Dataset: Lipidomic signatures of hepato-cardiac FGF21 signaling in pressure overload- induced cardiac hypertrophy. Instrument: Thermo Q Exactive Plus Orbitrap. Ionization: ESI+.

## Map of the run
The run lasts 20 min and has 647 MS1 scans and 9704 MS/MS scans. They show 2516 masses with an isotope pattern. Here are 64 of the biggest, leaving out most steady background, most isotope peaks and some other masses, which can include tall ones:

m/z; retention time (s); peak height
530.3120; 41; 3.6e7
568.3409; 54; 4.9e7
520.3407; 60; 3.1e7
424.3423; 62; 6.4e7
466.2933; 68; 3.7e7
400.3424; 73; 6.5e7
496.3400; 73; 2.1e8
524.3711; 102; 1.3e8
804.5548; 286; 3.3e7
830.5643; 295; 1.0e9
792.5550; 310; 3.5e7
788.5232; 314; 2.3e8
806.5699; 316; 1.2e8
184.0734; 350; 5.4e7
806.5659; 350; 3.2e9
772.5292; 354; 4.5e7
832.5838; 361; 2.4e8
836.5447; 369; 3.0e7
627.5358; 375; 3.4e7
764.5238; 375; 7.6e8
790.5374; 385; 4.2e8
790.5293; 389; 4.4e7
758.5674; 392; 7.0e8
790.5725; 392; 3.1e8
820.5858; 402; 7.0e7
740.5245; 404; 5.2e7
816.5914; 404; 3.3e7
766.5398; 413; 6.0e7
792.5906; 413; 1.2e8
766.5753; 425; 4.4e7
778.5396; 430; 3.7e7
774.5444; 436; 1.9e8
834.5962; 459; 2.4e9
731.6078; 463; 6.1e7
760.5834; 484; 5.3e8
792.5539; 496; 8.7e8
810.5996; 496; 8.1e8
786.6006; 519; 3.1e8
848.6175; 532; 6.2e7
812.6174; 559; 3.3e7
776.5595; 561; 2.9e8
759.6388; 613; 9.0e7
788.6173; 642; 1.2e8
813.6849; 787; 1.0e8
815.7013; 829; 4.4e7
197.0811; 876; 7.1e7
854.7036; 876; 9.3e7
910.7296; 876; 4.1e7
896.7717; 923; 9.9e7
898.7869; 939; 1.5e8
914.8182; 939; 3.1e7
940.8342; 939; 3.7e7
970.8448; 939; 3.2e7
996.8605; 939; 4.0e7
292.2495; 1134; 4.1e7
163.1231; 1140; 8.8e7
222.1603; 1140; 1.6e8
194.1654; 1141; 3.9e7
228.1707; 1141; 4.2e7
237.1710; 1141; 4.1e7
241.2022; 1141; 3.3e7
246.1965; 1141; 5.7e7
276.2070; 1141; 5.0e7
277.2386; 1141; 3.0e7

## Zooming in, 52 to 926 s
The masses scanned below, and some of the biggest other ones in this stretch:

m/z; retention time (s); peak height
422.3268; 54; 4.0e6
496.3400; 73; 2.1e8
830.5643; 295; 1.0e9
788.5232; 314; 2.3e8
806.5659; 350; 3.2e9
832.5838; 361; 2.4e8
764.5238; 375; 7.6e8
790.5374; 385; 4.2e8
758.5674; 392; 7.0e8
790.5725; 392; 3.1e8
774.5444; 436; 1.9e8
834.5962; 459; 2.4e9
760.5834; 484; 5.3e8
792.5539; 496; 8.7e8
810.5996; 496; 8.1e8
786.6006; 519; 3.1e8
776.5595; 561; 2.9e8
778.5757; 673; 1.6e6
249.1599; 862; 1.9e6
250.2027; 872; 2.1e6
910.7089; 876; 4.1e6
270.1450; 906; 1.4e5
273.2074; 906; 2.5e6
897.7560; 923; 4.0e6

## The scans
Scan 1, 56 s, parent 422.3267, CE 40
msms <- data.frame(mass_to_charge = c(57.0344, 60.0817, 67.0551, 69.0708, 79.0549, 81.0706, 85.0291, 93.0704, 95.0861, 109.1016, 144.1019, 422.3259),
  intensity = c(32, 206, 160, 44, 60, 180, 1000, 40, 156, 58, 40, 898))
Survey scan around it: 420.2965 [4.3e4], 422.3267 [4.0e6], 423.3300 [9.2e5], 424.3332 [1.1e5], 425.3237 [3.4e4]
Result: Tentative: CAR 18:3 (C25H44NO4, [M]+). Compound class: acylcarnitine.
Peak formulas, by exact mass: 422.3259 precursor; 109.1016 C8H13+; 95.0861 C7H11+; 93.0704 C7H9+; 85.0291 C4H5O2+; 81.0706 C6H9+; 79.0549 C6H7+

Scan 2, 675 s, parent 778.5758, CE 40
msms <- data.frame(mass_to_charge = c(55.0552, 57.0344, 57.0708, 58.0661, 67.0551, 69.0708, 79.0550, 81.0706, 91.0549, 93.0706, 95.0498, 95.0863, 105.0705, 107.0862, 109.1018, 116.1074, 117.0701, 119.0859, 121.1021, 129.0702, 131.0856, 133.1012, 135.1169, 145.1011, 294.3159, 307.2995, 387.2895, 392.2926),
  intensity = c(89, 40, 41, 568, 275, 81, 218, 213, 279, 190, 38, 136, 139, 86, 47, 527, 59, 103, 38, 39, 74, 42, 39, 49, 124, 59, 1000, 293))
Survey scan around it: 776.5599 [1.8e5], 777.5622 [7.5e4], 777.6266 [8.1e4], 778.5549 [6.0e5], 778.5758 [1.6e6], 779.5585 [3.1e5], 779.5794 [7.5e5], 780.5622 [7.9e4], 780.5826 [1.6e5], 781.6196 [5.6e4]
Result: Composition C45H81NO7P+; not identified further. Estimated probability 0.98. Class: Glycerophospholipids.
Peak formulas, by exact mass: 145.1011 C11H13+; 133.1012 C10H13+; 131.0856 C10H11+; 119.0859 C9H11+; 117.0701 C9H9+; 116.1074 C6H14NO+; 109.1018 C8H13+; 107.0862 C8H11+; 105.0705 C8H9+; 95.0863 C7H11+; 93.0706 C7H9+; 91.0549 C7H7+; 81.0706 C6H9+; 79.0550 C6H7+; 69.0708 C5H9+; 67.0551 C5H7+; 58.0661 C3H8N+; 57.0708 C4H9+; 57.0344 C3H5O+; 55.0552 C4H7+

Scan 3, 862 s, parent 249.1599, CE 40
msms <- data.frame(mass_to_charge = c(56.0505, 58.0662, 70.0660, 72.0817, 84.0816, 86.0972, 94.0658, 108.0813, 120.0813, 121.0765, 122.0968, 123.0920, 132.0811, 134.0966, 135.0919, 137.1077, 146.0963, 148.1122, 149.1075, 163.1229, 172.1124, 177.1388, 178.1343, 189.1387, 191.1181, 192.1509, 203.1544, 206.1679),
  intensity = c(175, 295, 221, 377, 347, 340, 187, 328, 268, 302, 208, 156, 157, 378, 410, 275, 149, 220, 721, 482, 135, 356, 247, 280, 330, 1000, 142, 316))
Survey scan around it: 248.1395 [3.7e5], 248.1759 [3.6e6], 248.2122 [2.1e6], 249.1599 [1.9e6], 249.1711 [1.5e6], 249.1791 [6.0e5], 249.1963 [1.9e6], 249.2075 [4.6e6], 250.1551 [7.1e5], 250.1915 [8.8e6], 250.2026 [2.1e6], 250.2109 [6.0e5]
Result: Fragments with one fitting formula: 172.1124 C12H14N+, 137.1077 C8H13N2+, 132.0811 C9H10N+, 123.0920 C7H11N2+, 121.0765 C7H9N2+, 108.0813 C7H10N+, 94.0658 C6H8N+, 86.0972 C5H12N+, 84.0816 C5H10N+, 72.0817 C4H10N+, 70.0660 C4H8N+. Often a marker: 86.0972 (leucine or isoleucine immonium), 84.0816 (lysine or pipecolate immonium), 70.0660 (proline immonium); isomers are possible. Formula: undetermined. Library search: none. The spectrum may be mixed.

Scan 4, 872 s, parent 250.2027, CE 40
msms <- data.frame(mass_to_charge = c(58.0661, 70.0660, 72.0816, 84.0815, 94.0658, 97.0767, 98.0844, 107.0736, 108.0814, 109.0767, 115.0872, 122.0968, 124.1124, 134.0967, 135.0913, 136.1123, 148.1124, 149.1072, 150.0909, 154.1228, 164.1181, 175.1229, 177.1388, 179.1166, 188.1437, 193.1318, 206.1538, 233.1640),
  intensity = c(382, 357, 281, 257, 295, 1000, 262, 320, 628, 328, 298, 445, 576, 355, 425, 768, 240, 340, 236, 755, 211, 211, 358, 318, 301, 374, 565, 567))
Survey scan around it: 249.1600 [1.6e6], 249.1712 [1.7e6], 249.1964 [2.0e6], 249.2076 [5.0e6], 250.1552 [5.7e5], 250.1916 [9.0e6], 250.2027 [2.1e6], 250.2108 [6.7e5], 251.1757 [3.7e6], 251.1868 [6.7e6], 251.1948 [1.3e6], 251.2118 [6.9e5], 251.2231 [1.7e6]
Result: Fragments with one fitting formula: 109.0767 C6H9N2+, 97.0767 C5H9N2+, 72.0816 C4H10N+. Formula: undetermined. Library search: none. The spectrum may be mixed.

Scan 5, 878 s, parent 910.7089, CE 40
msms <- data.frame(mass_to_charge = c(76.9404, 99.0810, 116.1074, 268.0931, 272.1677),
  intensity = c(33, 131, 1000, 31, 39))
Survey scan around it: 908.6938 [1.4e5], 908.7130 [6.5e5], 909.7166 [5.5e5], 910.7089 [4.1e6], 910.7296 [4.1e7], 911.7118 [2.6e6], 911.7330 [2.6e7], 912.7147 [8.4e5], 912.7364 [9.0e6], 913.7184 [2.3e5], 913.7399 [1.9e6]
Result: Fragments with one fitting formula: 116.1074 C6H14NO+, 99.0810 C6H11O+. Formula: undetermined. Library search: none. The spectrum may be mixed.

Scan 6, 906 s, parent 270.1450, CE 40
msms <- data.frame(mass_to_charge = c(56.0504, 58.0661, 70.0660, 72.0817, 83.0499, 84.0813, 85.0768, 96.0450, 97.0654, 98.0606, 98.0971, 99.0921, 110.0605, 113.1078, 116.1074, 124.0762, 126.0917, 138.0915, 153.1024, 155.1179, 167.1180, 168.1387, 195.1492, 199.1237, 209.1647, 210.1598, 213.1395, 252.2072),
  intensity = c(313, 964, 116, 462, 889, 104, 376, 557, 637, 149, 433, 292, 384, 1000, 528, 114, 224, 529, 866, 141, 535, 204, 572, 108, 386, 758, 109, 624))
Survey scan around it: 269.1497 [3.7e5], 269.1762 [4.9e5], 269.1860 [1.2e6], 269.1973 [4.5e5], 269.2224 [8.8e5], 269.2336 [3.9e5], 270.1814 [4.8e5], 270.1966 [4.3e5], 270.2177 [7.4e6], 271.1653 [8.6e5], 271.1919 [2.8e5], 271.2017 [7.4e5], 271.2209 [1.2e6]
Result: Tentative composition C12H20N3O4+. This spectrum alone may not be enough to confirm it. Estimated probability 0.65. The spectrum may be mixed.
Peak formulas, by exact mass: 168.1387 C10H18NO+; 167.1180 C9H15N2O+; 155.1179 C8H15N2O+; 153.1024 C8H13N2O+; 138.0915 C8H12NO+; 126.0917 C7H12NO+; 124.0762 C7H10NO+; 116.1074 C6H14NO+; 113.1078 C6H13N2+; 110.0605 C6H8NO+; 99.0921 C5H11N2+; 98.0971 C6H12N+; 98.0606 C5H8NO+; 97.0654 C6H9O+; 96.0450 C5H6NO+; 85.0768 C4H9N2+; 84.0813 C5H10N+; 83.0499 C5H7O+; 72.0817 C4H10N+; 70.0660 C4H8N+; 58.0661 C3H8N+; 56.0504 C3H6N+

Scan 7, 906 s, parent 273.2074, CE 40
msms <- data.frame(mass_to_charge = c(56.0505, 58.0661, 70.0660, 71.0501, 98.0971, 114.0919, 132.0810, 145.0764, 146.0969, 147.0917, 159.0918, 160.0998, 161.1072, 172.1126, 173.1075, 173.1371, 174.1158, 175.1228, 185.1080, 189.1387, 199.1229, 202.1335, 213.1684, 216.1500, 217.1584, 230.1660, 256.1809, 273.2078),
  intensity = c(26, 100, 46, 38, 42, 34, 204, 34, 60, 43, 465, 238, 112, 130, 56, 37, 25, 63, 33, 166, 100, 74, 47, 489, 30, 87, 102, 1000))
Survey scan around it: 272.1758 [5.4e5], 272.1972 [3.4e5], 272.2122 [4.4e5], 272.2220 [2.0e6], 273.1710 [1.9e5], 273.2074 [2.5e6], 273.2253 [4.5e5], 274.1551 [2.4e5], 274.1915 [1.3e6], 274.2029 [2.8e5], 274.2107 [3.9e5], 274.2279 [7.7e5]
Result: Neutral losses: NH3 to 256.1809. Fragments with one fitting formula: 172.1126 C12H14N+, 146.0969 C10H12N+, 145.0764 C9H9N2+, 132.0810 C9H10N+, 98.0971 C6H12N+, 70.0660 C4H8N+. Formula: undetermined. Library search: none.

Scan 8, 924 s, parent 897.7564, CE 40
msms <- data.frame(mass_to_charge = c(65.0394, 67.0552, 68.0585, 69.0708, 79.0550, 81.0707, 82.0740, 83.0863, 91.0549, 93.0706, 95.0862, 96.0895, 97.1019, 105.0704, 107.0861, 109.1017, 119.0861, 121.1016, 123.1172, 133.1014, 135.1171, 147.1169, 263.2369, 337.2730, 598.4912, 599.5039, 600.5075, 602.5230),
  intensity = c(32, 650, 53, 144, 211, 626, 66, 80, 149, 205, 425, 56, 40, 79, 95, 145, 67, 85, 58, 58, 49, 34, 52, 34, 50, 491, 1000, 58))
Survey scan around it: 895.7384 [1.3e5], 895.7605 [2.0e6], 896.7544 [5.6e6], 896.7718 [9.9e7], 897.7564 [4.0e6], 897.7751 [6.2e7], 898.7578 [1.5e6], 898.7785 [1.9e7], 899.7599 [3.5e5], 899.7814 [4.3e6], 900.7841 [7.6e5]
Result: Tentative composition C55H102NaO7+. Another ion of the same compound would help confirm this. Estimated probability 0.85. The spectrum may be mixed.
Peak formulas, by exact mass: 599.5039 C37H68NaO4+; 263.2369 C16H32NaO+; 135.1171 C10H15+; 133.1014 C10H13+; 123.1172 C9H15+; 121.1016 C9H13+; 119.0861 C9H11+; 109.1017 C8H13+; 107.0861 C8H11+; 105.0704 C8H9+; 95.0862 C7H11+; 93.0706 C7H9+; 91.0549 C7H7+; 83.0863 C6H11+; 81.0707 C6H9+; 79.0550 C6H7+; 69.0708 C5H9+; 67.0552 C5H7+

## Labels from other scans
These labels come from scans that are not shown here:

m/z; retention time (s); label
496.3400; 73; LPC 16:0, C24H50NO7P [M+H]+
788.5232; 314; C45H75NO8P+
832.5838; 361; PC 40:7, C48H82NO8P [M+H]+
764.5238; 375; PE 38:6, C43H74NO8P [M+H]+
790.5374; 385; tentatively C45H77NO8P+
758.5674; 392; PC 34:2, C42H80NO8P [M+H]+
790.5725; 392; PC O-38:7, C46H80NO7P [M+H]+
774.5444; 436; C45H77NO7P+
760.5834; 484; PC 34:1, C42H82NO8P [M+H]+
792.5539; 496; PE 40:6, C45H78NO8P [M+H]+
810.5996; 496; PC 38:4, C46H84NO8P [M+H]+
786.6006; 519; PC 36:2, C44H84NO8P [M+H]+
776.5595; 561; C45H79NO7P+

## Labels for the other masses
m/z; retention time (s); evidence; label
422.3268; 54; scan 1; tentatively CAR 18:3 or an isomer, C25H44NO4 [M]+
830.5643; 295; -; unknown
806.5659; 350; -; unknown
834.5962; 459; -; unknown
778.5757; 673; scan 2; C45H81NO7P+
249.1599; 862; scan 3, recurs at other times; unknown (perhaps background, or a peak's tail)
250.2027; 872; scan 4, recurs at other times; unknown (perhaps background, or a peak's tail)
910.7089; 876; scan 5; unknown
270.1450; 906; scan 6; tentatively C12H20N3O4+ (the spectrum may be mixed)
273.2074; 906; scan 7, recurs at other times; unknown (perhaps background, or a peak's tail)
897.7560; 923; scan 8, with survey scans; probably an isotope peak of 896.7538, and not the ion that its scan alone suggests